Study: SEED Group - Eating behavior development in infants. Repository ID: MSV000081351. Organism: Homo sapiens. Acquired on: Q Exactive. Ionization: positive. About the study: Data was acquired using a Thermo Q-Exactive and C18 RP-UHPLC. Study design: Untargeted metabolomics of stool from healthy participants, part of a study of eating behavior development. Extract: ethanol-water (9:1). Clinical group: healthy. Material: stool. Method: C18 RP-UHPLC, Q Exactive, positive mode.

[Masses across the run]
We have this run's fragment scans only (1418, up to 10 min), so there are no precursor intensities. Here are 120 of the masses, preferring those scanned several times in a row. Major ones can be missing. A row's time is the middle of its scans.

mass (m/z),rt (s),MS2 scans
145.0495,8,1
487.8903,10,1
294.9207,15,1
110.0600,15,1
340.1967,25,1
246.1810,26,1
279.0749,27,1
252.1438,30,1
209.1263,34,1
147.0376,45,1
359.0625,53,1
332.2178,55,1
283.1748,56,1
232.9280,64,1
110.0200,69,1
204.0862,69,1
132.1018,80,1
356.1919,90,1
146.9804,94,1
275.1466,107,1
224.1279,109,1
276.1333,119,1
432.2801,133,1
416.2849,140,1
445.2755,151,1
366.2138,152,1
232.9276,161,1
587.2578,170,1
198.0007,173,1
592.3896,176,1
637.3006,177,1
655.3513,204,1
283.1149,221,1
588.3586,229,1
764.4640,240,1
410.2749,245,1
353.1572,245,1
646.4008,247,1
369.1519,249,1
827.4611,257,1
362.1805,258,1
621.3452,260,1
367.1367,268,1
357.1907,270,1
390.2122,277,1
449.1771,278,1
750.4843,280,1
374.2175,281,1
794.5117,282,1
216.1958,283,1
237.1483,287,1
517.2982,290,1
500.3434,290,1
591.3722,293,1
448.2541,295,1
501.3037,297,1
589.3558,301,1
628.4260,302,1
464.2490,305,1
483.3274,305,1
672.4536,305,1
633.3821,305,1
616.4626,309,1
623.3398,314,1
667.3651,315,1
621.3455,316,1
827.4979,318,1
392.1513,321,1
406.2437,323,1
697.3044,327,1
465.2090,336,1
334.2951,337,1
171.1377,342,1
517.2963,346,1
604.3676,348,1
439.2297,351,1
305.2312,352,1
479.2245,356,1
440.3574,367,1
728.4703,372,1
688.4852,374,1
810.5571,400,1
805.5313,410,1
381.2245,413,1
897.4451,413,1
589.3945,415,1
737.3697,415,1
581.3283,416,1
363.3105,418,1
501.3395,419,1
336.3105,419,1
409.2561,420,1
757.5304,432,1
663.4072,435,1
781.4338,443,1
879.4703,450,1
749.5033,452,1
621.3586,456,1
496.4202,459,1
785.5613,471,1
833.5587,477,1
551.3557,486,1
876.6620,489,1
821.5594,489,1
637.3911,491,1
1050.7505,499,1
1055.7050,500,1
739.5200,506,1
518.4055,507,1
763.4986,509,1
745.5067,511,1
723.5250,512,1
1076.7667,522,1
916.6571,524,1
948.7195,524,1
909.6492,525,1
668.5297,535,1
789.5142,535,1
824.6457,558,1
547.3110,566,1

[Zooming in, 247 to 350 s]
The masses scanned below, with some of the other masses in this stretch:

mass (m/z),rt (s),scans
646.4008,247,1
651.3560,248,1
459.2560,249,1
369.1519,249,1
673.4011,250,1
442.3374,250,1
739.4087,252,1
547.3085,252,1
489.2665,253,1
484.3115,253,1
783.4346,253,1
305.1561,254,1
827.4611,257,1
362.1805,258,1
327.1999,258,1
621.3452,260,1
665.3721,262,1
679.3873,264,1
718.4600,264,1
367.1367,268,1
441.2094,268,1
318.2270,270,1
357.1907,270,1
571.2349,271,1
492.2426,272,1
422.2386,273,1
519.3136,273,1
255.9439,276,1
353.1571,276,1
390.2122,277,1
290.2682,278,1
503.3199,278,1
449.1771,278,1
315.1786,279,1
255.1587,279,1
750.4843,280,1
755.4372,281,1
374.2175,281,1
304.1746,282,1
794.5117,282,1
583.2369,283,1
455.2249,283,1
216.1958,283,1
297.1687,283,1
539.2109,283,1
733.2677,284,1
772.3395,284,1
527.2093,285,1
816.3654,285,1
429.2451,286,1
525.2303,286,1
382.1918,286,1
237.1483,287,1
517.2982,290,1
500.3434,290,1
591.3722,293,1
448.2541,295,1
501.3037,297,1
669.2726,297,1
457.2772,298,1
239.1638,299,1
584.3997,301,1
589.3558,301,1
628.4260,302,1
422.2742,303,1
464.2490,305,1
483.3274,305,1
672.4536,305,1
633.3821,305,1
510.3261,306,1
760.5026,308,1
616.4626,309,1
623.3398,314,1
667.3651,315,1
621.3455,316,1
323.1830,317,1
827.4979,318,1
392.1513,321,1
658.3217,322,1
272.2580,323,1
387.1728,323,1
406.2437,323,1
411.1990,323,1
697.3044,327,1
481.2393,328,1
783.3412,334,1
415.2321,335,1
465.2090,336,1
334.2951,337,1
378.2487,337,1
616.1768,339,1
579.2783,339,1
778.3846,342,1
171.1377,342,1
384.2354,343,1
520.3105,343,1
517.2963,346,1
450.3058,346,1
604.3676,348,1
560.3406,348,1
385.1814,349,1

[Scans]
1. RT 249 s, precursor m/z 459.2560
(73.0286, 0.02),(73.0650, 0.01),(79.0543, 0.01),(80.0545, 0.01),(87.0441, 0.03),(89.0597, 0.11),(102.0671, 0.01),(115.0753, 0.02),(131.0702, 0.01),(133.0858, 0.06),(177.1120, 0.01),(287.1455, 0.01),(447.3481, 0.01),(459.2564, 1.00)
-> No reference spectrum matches. Candidate ion formulas, none certain: C21H40NaO9+ 0.12. Small ions: 89.0597 C4H9O2+, 87.0441 C4H7O2+, 79.0543 C6H7+, 73.0286 C3H5O2+.

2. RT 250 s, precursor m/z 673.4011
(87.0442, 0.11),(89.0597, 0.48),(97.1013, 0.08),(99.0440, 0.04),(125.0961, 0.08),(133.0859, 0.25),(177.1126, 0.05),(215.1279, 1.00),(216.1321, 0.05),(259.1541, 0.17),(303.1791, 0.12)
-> The ion is C31H61O15+. (p = 0.97).
Assigned peaks:
- 87.0442 C4H7O2+
- 89.0597 C4H9O2+
- 97.1013 C7H13+
- 99.0440 C5H7O2+
- 125.0961 C8H13O+
- 177.1126 C8H17O4+
- 215.1279 C11H19O4+
- 259.1541 C13H23O5+
- 303.1791 C15H27O6+

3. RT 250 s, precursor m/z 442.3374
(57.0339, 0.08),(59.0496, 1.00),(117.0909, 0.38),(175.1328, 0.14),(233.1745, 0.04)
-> Likely PPG (7), CC(O)COC(C)COC(C)COC(C)COC(C)COC(C)COC(C)CO (C21H44O8, [M+NH4]+). (p = 0.86). Class: Organooxygen compounds.
Assigned peaks:
- 57.0339 C3H5O+
- 59.0496 C3H7O+
- 117.0909 C6H13O2+
- 175.1328 C9H19O3+
- 233.1745 C12H25O4+
Possible structures for C21H44O8 [M+NH4]+ (probability):
- PPG (7), CC(O)COC(C)COC(C)COC(C)COC(C)COC(C)COC(C)CO (0.86)
- CC(O)COCC(C)OCC(C)OCC(C)OCC(C)OCC(C)OCC(C)O (0.03)
- something else (0.11)

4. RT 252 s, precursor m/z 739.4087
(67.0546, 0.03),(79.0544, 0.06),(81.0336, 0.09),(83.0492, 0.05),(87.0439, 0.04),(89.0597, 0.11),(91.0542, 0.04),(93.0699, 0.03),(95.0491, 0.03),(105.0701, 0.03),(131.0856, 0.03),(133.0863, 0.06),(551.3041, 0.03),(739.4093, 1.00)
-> C33H64NaO16+; most likely C33H64O16 as [M+Na]+. No structure assigned. This ion alone may not settle the call. (p = 0.82).
Assigned peaks:
- 67.0546 C5H7+
- 79.0544 C6H7+
- 81.0336 C5H5O+
- 83.0492 C5H7O+
- 87.0439 C4H7O2+
- 89.0597 C4H9O2+
- 91.0542 C7H7+
- 93.0699 C7H9+
- 95.0491 C6H7O+
- 105.0701 C8H9+
- 131.0856 C10H11+
- 739.4093 C33H64NaO16+ (precursor)

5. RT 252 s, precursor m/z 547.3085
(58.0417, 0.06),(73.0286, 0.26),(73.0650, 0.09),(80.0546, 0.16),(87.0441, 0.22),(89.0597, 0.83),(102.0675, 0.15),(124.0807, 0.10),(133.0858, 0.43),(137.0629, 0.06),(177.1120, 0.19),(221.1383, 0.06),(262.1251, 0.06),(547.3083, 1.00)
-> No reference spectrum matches. Formula: undetermined. Small ions: 89.0597 C4H9O2+, 87.0441 C4H7O2+, 73.0286 C3H5O2+.

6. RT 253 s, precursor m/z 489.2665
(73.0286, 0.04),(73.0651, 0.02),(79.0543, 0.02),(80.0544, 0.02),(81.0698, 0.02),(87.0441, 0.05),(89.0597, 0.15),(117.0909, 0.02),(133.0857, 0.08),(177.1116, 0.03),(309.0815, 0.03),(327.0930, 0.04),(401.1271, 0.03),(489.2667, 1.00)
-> Tentative composition C22H42NaO10+. This ion alone may not settle the call. (p = 0.73).
Assigned peaks:
- 73.0286 C3H5O2+
- 73.0651 C4H9O+
- 79.0543 C6H7+
- 81.0698 C6H9+
- 87.0441 C4H7O2+
- 89.0597 C4H9O2+
- 117.0909 C6H13O2+
- 177.1116 C8H17O4+
- 489.2667 C22H42NaO10+ (precursor)

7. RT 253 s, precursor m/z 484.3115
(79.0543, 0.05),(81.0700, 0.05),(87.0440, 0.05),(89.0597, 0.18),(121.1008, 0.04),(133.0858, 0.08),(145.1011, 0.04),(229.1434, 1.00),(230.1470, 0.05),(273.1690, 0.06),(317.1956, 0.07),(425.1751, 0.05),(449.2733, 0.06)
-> C22H46NO10+; most likely C22H42O10 as [M+NH4]+. No structure assigned. (p = 0.75).
Assigned peaks:
- 79.0543 C6H7+
- 81.0700 C6H9+
- 87.0440 C4H7O2+
- 89.0597 C4H9O2+
- 121.1008 C9H13+
- 145.1011 C11H13+
- 229.1434 C12H21O4+
- 449.2733 C22H41O9+ (loss of H2O + NH3)
Possible structures for C22H42O10 [M+NH4]+ (probability):
- bis[2-[2-(2-hydroxyethoxy)ethoxy]ethyl] decanedioate, O=C(CCCCCCCCC(=O)OCCOCCOCCO)OCCOCCOCCO (0.12)
- O=C(O)CCCCCCCCC(=O)OCCOCCOCCOCCOCCOCCO (in silico) (0.06)
- something else (0.82)

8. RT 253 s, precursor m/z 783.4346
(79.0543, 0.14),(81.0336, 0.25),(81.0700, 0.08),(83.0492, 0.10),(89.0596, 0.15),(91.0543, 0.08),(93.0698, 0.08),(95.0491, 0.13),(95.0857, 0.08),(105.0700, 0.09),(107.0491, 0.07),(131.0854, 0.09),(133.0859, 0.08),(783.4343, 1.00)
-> Tentative composition C35H68NaO17+. This ion alone may not settle the call. (p = 0.66).
Assigned peaks:
- 79.0543 C6H7+
- 81.0336 C5H5O+
- 81.0700 C6H9+
- 83.0492 C5H7O+
- 89.0596 C4H9O2+
- 91.0543 C7H7+
- 93.0698 C7H9+
- 95.0491 C6H7O+
- 95.0857 C7H11+
- 105.0700 C8H9+
- 107.0491 C7H7O+
- 131.0854 C10H11+
- 783.4343 C35H68NaO17+ (precursor)

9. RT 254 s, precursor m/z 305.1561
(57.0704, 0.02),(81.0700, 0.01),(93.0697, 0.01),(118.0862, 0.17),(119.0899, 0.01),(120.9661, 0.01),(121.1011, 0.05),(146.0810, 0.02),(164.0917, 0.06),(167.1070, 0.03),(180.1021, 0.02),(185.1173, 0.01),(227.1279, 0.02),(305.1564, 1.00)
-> The ion is C12H26NaO7+. This ion alone may not settle the call.

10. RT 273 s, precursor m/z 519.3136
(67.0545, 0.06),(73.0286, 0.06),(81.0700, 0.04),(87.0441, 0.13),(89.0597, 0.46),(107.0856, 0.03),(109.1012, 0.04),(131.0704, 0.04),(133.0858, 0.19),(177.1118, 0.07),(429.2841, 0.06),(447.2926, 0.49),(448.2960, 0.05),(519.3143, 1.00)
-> C24H48NaO10+; most likely C24H48O10 as [M+Na]+. No structure assigned. (p = 0.92).
Assigned peaks:
- 67.0545 C5H7+
- 73.0286 C3H5O2+
- 81.0700 C6H9+
- 87.0441 C4H7O2+
- 89.0597 C4H9O2+
- 107.0856 C8H11+
- 109.1012 C8H13+
- 131.0704 C6H11O3+
- 177.1118 C8H17O4+
- 519.3143 C24H48NaO10+ (precursor)
Possible structures for C24H48O10 [M+Na]+ (probability):
- CCCCCCCOCCOCCOCCOCCOCCOCCOCCOCCC(=O)O (0.28)
- CCCCCCCCCCCC(=O)OCC(O)COCC(O)COCC(O)COCC(O)CO (0.05)
- CCCCCCC(OCC(O)CO)C(O)C(O)C(CCCCCCCC(=O)O)OCC(O)CO (0.04)
- something else (0.63)

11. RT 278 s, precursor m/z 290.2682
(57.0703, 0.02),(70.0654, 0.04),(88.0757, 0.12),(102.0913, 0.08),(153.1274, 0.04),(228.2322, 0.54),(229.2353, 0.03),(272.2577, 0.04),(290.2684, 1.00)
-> [M+H]+ of C16H35NO3; probably 2-[decyl-[2-(2-hydroxyethoxy)ethyl]amino]ethanol, CCCCCCCCCCN(CCO)CCOCCO or a near isomer. (p = 0.73). Class: Organonitrogen compounds.
Assigned peaks:
- 57.0703 C4H9+
- 70.0654 C4H8N+
- 88.0757 C4H10NO+
- 102.0913 C5H12NO+
- 153.1274 C10H17O+
- 228.2322 C14H30NO+ (loss of C2H6O2)
- 272.2577 C16H34NO2+ (loss of H2O)
- 290.2684 C16H36NO3+ (precursor)

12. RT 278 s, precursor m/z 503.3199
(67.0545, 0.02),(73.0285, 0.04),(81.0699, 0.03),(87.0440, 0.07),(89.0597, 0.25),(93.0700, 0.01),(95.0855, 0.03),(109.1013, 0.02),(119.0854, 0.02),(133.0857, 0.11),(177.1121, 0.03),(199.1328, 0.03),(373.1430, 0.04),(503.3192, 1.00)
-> Tentative composition C27H43N4O5+. The call may need more than this one scan. (p = 0.59).
Assigned peaks:
- 67.0545 C5H7+
- 73.0285 C3H5O2+
- 81.0699 C6H9+
- 87.0440 C4H7O2+
- 93.0700 C7H9+
- 95.0855 C7H11+
- 109.1013 C8H13+
- 119.0854 C9H11+
- 199.1328 C11H19O3+
- 503.3192 C27H43N4O5+ (precursor)

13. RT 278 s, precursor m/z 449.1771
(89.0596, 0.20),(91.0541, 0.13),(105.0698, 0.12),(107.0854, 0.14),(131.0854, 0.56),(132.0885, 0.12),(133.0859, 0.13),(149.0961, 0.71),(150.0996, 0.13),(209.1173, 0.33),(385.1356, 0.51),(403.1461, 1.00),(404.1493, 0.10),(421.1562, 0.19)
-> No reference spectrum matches. Candidate ion formulas, none certain: C18H29N2O11+ 0.17. Small ions: 131.0854 C10H11+, 107.0854 C8H11+, 105.0698 C8H9+, 91.0541 C7H7+, 89.0596 C4H9O2+.

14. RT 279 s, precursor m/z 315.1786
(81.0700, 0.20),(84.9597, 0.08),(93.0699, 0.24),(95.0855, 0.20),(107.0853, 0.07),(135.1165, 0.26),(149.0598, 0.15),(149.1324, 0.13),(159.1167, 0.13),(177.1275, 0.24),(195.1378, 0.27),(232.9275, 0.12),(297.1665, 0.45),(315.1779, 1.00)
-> C16H27O6+; most likely C16H26O6 as [M+H]+. No structure assigned. (p = 0.93).
Assigned peaks:
- 81.0700 C6H9+
- 93.0699 C7H9+
- 95.0855 C7H11+
- 107.0853 C8H11+
- 135.1165 C10H15+
- 149.0598 C9H9O2+
- 149.1324 C11H17+
- 159.1167 C12H15+
- 177.1275 C12H17O+
- 195.1378 C12H19O2+
- 315.1779 C16H27O6+ (precursor)

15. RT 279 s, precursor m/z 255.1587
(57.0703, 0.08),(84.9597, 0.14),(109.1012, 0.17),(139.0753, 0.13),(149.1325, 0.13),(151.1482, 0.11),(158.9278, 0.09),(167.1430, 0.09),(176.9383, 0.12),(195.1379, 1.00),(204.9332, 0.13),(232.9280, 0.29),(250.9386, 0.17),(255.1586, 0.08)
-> C14H23O4+; most likely C14H22O4 as [M+H]+. No structure assigned. (p = 0.88).
Assigned peaks:
- 57.0703 C4H9+
- 109.1012 C8H13+
- 139.0753 C8H11O2+
- 149.1325 C11H17+
- 151.1482 C11H19+
- 167.1430 C11H19O+ (loss of C3H4O3)
- 195.1379 C12H19O2+ (loss of C2H4O2)
- 255.1586 C14H23O4+ (precursor)

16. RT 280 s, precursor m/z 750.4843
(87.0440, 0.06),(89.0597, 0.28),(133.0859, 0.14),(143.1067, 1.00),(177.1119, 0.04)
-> C34H72NO16+; most likely C34H68O16 as [M+NH4]+. No structure assigned. (p = 0.89).
Assigned peaks:
- 87.0440 C4H7O2+
- 89.0597 C4H9O2+
- 143.1067 C8H15O2+
- 177.1119 C8H17O4+
Possible structures for C34H68O16 [M+NH4]+ (probability):
- CCCCCC(=O)OCCOCCOCCOCCOCCOCCOCCOCCOCCOCCOCCOCCOCCOCCO (in silico) (0.20)
- something else (0.80)

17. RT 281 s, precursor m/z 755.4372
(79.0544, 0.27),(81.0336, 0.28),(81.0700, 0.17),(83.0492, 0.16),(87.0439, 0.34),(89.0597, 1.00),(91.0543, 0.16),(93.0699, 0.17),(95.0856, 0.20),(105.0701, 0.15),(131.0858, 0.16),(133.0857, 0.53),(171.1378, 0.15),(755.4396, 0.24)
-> Comes out with scan 16, and the two masses fit one molecule, C34H68O16, as [M+NH4]+ there and [M+Na]+ here. That would make the ion C34H68NaO16+.
Assigned peaks:
- 79.0544 C6H7+
- 81.0336 C5H5O+
- 81.0700 C6H9+
- 83.0492 C5H7O+
- 87.0439 C4H7O2+
- 89.0597 C4H9O2+
- 91.0543 C7H7+
- 93.0699 C7H9+
- 95.0856 C7H11+
- 105.0701 C8H9+
- 131.0858 C10H11+
- 171.1378 C10H19O2+
- 755.4396 C34H68NaO16+ (precursor)

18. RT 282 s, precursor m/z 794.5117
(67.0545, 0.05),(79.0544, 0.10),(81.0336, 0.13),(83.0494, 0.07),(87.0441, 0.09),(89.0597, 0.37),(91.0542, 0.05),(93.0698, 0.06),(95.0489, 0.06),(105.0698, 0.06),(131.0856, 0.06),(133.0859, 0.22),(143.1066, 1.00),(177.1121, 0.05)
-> Tentative composition C36H76NO17+. (p = 0.60).
Assigned peaks:
- 67.0545 C5H7+
- 79.0544 C6H7+
- 81.0336 C5H5O+
- 83.0494 C5H7O+
- 87.0441 C4H7O2+
- 89.0597 C4H9O2+
- 91.0542 C7H7+
- 93.0698 C7H9+
- 95.0489 C6H7O+
- 105.0698 C8H9+
- 131.0856 C10H11+
- 143.1066 C8H15O2+
- 177.1121 C8H17O4+
Possible structures for C36H72O17 [M+NH4]+ (probability):
- CCCCCC(=O)OCCOCCOCCOCCOCCOCCOCCOCCOCCOCCOCCOCCOCCOCCOCCO (in silico) (0.13)
- something else (0.87)

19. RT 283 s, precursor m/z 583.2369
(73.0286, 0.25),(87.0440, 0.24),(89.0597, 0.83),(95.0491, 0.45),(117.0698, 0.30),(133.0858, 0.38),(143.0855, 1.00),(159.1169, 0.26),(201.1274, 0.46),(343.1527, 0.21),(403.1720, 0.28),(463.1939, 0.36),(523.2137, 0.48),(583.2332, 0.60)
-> Tentative composition C26H40NaO13+. (p = 0.74).
Assigned peaks:
- 73.0286 C3H5O2+
- 87.0440 C4H7O2+
- 89.0597 C4H9O2+
- 95.0491 C6H7O+
- 117.0698 C9H9+
- 143.0855 C11H11+
- 159.1169 C12H15+
- 201.1274 C14H17O+
- 343.1527 C18H24NaO5+
- 403.1720 C20H28NaO7+
- 523.2137 C24H36NaO11+ (loss of C2H4O2)
- 583.2332 C26H40NaO13+ (precursor)

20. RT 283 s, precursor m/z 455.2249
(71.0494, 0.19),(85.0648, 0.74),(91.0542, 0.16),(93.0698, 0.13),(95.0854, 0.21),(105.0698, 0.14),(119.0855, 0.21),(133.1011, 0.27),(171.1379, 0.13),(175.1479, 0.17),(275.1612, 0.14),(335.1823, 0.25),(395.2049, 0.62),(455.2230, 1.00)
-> C21H36NaO9+; most likely C21H36O9 as [M+Na]+. No structure assigned. (p = 0.78).
Assigned peaks:
- 71.0494 C4H7O+
- 85.0648 C5H9O+
- 91.0542 C7H7+
- 93.0698 C7H9+
- 95.0854 C7H11+
- 105.0698 C8H9+
- 119.0855 C9H11+
- 171.1379 C10H19O2+
- 175.1479 C13H19+
- 275.1612 C15H24NaO3+
- 335.1823 C17H28NaO5+
- 395.2049 C19H32NaO7+ (loss of C2H4O2)
- 455.2230 C21H36NaO9+ (precursor)

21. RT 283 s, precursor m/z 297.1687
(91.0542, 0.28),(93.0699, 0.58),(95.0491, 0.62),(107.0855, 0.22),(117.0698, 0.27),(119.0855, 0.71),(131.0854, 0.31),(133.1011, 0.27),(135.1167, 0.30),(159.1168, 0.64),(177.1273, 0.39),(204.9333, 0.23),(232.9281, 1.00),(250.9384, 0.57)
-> Comes out with scan 14, and together they fit one molecule, C16H26O6, as [M+H]+ there and [M+H-H2O]+ here. From this scan alone: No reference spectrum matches. Formula: undetermined. Neutral losses: C6H10O5 to 135.1167. Small ions: 159.1168 C12H15+, 135.1167 C10H15+, 131.0854 C10H11+, 119.0855 C9H11+, 117.0698 C9H9+, 107.0855 C8H11+, 93.0699 C7H9+, 91.0542 C7H7+.

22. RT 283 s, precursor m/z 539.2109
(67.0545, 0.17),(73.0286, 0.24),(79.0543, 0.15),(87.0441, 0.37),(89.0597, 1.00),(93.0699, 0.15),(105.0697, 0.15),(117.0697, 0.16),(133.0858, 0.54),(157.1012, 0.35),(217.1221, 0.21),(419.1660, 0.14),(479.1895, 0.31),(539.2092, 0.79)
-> Tentative composition C24H36NaO12+. (p = 0.61).
Assigned peaks:
- 67.0545 C5H7+
- 73.0286 C3H5O2+
- 79.0543 C6H7+
- 87.0441 C4H7O2+
- 89.0597 C4H9O2+
- 93.0699 C7H9+
- 105.0697 C8H9+
- 117.0697 C9H9+
- 157.1012 C12H13+
- 217.1221 C14H17O2+
- 419.1660 C20H28NaO8+
- 479.1895 C22H32NaO10+ (loss of C2H4O2)
- 539.2092 C24H36NaO12+ (precursor)

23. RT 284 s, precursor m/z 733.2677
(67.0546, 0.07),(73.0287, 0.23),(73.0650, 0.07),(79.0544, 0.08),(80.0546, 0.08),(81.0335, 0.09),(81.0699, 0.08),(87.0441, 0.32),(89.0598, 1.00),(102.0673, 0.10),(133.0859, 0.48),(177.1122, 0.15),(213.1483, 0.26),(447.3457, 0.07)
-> C34H46NaO16+; most likely C34H46O16 as [M+Na]+. No structure assigned. This ion alone may not settle the call. (p = 0.72).
Assigned peaks:
- 67.0546 C5H7+
- 73.0287 C3H5O2+
- 73.0650 C4H9O+
- 79.0544 C6H7+
- 81.0335 C5H5O+
- 81.0699 C6H9+
- 87.0441 C4H7O2+
- 89.0598 C4H9O2+
- 177.1122 C8H17O4+
- 213.1483 C12H21O3+

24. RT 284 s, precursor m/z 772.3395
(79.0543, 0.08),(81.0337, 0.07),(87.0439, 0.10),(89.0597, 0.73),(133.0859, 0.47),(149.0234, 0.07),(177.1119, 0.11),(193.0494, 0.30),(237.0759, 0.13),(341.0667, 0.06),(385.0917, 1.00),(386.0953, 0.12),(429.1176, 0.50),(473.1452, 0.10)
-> Tentative composition C36H54NO17+. (p = 0.59).
Assigned peaks:
- 79.0543 C6H7+
- 81.0337 C5H5O+
- 87.0439 C4H7O2+
- 89.0597 C4H9O2+
- 149.0234 C8H5O3+
- 177.1119 C8H17O4+
- 193.0494 C10H9O4+
- 237.0759 C12H13O5+
- 341.0667 C18H13O7+
- 385.0917 C20H17O8+
Possible structures for C36H50O17 [M+NH4]+ (probability):
- O=C(OCCOCCOCCOCCO)c1ccc(C(=O)OCCOCCOC(=O)c2ccc(C(=O)OCCOCCOCCOCCO)cc2)cc1 (in silico) (0.10)
- something else (0.90)

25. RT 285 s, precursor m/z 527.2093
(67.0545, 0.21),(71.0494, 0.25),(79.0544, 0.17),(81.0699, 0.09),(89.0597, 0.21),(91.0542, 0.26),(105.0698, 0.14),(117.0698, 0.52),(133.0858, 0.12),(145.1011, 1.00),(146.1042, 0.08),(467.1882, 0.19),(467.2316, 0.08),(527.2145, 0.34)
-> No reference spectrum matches. Candidate ion formulas, none certain: C20H35N2O14+ 0.20; C29H35O7S+ 0.19. Neutral losses: C2H4O2 to 467.1882. Small ions: 145.1011 C11H13+, 117.0698 C9H9+, 105.0698 C8H9+, 91.0542 C7H7+, 89.0597 C4H9O2+, 81.0699 C6H9+, 79.0544 C6H7+, 67.0545 C5H7+.

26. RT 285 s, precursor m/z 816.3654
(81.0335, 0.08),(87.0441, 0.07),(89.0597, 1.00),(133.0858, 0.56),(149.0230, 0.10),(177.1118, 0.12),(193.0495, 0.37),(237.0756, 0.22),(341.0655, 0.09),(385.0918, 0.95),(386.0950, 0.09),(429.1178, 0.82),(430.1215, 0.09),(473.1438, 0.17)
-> C38H58NO18+; most likely C38H54O18 as [M+NH4]+. No structure assigned. (p = 0.78).
Assigned peaks:
- 81.0335 C5H5O+
- 87.0441 C4H7O2+
- 89.0597 C4H9O2+
- 149.0230 C8H5O3+
- 177.1118 C8H17O4+
- 193.0495 C10H9O4+
- 237.0756 C12H13O5+
- 341.0655 C18H13O7+
- 385.0918 C20H17O8+
- 429.1178 C22H21O9+

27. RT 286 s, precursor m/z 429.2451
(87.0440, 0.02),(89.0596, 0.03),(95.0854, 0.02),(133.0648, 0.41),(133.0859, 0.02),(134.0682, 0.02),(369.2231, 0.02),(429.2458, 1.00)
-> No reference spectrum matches. Candidate ion formulas, none certain: C17H37N2O10+ 0.11. Small ions: 89.0596 C4H9O2+.

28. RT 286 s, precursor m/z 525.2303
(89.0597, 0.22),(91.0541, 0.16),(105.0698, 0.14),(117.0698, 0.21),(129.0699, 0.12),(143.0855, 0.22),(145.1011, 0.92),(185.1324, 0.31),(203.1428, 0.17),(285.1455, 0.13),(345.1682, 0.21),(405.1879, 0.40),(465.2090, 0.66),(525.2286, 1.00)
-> C24H38NaO11+; most likely C24H38O11 as [M+Na]+. No structure assigned. (p = 0.78).
Assigned peaks:
- 89.0597 C4H9O2+
- 91.0541 C7H7+
- 105.0698 C8H9+
- 117.0698 C9H9+
- 129.0699 C10H9+
- 143.0855 C11H11+
- 145.1011 C11H13+
- 185.1324 C14H17+
- 203.1428 C14H19O+
- 285.1455 C16H22NaO3+
- 345.1682 C18H26NaO5+
- 405.1879 C20H30NaO7+
- 465.2090 C22H34NaO9+ (loss of C2H4O2)
- 525.2286 C24H38NaO11+ (precursor)

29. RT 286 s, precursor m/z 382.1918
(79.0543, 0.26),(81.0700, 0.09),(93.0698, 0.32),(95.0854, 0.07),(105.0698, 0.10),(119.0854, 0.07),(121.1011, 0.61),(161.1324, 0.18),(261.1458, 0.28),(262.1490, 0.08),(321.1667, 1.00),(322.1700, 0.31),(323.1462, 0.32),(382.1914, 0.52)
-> C18H30NaO7+; most likely C18H30O7 as [M+Na]+. No structure assigned. What was isolated is the M+1 isotope of that ion. (p = 0.90)

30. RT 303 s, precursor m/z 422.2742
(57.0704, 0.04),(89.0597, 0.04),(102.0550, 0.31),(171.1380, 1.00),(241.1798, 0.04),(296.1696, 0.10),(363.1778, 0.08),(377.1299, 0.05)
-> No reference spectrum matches. Candidate ion formulas, none certain: C20H40NO8+ 0.25. Small ions: 102.0550 C4H8NO2+.

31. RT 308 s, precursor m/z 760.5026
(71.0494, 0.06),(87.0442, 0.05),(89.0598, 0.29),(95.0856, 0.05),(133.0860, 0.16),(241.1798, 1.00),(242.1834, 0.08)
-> C36H74NO15+; most likely C36H70O15 as [M+NH4]+. No structure assigned. (p = 0.93).
Assigned peaks:
- 71.0494 C4H7O+
- 87.0442 C4H7O2+
- 89.0598 C4H9O2+
- 95.0856 C7H11+
- 241.1798 C14H25O3+

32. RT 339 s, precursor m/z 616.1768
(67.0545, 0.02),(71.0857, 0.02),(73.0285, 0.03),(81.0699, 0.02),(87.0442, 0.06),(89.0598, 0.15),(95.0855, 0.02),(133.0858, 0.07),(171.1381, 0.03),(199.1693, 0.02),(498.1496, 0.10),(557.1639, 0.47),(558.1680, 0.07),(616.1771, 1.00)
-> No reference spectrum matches. Formula: undetermined. Small ions: 89.0598 C4H9O2+, 87.0442 C4H7O2+, 81.0699 C6H9+, 73.0285 C3H5O2+, 71.0857 C5H11+.

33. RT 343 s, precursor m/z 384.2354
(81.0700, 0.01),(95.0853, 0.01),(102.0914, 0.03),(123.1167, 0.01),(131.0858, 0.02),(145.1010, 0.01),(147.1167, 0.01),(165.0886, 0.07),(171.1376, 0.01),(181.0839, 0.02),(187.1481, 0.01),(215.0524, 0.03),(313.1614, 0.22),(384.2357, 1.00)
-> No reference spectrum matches. Candidate ion formulas, none certain: C18H35NNaO6+ 0.15. Small ions: 147.1167 C11H15+, 145.1010 C11H13+, 131.0858 C10H11+, 123.1167 C9H15+, 95.0853 C7H11+, 81.0700 C6H9+.

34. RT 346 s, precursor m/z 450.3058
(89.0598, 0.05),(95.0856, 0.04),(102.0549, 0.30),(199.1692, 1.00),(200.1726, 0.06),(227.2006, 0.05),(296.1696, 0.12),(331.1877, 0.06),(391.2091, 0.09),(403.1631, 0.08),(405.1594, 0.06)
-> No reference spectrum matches. Candidate ion formulas, none certain: C22H44NO8+ 0.22. Small ions: 102.0549 C4H8NO2+, 89.0598 C4H9O2+.

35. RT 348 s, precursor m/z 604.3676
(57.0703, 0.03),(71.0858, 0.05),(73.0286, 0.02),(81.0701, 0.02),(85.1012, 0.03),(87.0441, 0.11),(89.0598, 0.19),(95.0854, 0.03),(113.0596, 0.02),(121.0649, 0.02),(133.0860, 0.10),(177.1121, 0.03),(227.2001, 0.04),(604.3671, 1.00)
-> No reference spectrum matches. Candidate ion formulas, none certain: C30H54NO11+ 0.20. Small ions: 95.0854 C7H11+, 89.0598 C4H9O2+, 87.0441 C4H7O2+, 85.1012 C6H13+, 81.0701 C6H9+, 73.0286 C3H5O2+, 71.0858 C5H11+, 57.0703 C4H9+.

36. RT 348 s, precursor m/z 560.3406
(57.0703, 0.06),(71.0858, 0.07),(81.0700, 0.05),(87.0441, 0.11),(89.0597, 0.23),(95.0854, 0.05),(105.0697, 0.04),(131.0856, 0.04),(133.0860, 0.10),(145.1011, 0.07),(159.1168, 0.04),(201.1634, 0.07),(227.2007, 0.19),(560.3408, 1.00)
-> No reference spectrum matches. Candidate ion formulas, none certain: C28H50NO10+ 0.19. Small ions: 159.1168 C12H15+, 145.1011 C11H13+, 131.0856 C10H11+, 105.0697 C8H9+, 95.0854 C7H11+, 89.0597 C4H9O2+, 87.0441 C4H7O2+, 81.0700 C6H9+, 71.0858 C5H11+, 57.0703 C4H9+.

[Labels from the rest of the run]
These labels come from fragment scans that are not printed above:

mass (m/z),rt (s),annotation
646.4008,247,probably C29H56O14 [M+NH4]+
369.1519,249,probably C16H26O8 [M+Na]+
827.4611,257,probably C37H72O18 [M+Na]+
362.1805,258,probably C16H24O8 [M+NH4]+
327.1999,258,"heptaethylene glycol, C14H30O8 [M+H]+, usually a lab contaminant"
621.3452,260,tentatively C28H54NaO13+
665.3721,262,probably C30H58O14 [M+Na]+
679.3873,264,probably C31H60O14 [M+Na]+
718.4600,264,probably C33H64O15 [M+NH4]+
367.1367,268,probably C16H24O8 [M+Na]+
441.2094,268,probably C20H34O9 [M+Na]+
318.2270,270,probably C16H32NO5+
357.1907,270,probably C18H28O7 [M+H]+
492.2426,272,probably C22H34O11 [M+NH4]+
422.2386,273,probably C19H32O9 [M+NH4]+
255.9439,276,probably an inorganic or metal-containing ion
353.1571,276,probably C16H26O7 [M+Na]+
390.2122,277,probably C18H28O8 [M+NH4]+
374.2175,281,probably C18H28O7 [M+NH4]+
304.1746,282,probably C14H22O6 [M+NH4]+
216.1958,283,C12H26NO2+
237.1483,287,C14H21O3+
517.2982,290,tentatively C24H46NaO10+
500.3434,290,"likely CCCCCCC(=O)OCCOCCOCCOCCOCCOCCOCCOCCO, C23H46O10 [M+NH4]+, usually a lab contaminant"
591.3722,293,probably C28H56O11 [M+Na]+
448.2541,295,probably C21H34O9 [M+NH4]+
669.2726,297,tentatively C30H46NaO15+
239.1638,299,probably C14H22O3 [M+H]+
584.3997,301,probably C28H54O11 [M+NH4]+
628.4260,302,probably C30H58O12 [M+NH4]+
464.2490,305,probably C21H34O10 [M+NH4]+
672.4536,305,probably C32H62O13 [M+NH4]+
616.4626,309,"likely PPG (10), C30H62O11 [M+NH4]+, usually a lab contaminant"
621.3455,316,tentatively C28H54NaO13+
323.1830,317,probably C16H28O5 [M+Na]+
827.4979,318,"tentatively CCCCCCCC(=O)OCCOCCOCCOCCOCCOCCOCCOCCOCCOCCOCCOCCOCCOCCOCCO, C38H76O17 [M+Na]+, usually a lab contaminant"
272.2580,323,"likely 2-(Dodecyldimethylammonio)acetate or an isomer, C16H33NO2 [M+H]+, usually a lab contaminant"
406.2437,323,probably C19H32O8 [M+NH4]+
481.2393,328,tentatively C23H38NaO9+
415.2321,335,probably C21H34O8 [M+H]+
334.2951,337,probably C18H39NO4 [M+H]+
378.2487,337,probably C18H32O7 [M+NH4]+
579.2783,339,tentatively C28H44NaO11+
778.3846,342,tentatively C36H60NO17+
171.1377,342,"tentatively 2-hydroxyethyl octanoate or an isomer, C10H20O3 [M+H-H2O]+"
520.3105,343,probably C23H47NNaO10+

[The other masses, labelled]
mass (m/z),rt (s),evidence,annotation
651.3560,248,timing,probably [M+Na]+ of the molecule that gives 646.4008 (C29H56O14)
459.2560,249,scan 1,not assigned
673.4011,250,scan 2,C31H61O15+
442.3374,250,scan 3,"likely PPG (7), C21H44O8 [M+NH4]+, usually a lab contaminant"
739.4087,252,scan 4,probably C33H64O16 [M+Na]+
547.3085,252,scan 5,not assigned
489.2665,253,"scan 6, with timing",probably [M+Na]+ of the molecule that gives 484.3115 (C22H42O10)
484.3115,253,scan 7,probably C22H42O10 [M+NH4]+
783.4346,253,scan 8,tentatively C35H68NaO17+
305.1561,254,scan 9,probably C12H26NaO7+
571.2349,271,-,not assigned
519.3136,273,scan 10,probably C24H48O10 [M+Na]+
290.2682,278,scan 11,"likely 2-[decyl-[2-(2-hydroxyethoxy)ethyl]amino]ethanol or an isomer, C16H35NO3 [M+H]+, usually a lab contaminant"
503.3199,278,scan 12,tentatively C27H43N4O5+
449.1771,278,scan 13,not assigned
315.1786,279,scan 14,probably C16H26O6 [M+H]+
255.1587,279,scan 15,probably C14H22O4 [M+H]+
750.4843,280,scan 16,probably C34H68O16 [M+NH4]+
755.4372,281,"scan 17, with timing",probably [M+Na]+ of the molecule that gives 750.4843 (C34H68O16)
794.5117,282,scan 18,tentatively C36H76NO17+
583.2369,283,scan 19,tentatively C26H40NaO13+
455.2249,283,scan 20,probably C21H36O9 [M+Na]+
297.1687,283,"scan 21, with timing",probably [M+H-H2O]+ of the molecule that gives 315.1786 (C16H26O6)
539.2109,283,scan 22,tentatively C24H36NaO12+
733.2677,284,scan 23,probably C34H46O16 [M+Na]+
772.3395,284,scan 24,tentatively C36H54NO17+
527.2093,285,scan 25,not assigned
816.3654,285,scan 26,probably C38H54O18 [M+NH4]+
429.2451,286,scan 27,not assigned
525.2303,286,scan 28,probably C24H38O11 [M+Na]+
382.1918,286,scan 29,perhaps an isotope peak of C18H30NaO7+
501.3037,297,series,"probably an ethoxylated polymer, in a series with steps of C2H4O"
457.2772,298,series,"probably an ethoxylated polymer, in a series with steps of C2H4O"
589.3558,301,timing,probably [M+Na]+ of the molecule that gives 584.3997 (C28H54O11)
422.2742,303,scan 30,not assigned
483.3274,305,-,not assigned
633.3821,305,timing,probably [M+Na]+ of the molecule that gives 628.4260 (C30H58O12)
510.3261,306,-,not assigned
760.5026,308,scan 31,probably C36H70O15 [M+NH4]+
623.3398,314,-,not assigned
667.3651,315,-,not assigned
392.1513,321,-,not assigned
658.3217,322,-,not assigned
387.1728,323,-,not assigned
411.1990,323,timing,probably [M+Na]+ of the molecule that gives 406.2437 (C19H32O8)
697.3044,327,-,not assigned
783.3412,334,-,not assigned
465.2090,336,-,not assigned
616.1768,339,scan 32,not assigned
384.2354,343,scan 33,not assigned
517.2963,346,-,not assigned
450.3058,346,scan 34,not assigned
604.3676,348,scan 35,not assigned
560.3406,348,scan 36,not assigned
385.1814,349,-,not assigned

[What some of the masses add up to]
- At 247 s, 2 masses probably come from one molecule, C29H56O14: 646.4008 [M+NH4]+ and 651.3560 [M+Na]+.
- At 253 s, 2 masses probably come from one molecule, C22H42O10: 484.3115 [M+NH4]+ and 489.2665 [M+Na]+.
- At 279 s, 2 masses probably come from one molecule, C16H26O6: 315.1786 [M+H]+ and 297.1687 [M+H-H2O]+.
- At 280 s, 2 masses probably come from one molecule, C34H68O16: 750.4843 [M+NH4]+ and 755.4372 [M+Na]+.
- At 301 s, 2 masses probably come from one molecule, C28H54O11: 584.3997 [M+NH4]+ and 589.3558 [M+Na]+.
- At 302 s, 2 masses probably come from one molecule, C30H58O12: 628.4260 [M+NH4]+ and 633.3821 [M+Na]+.
- At 323 s, 2 masses probably come from one molecule, C19H32O8: 406.2437 [M+NH4]+ and 411.1990 [M+Na]+.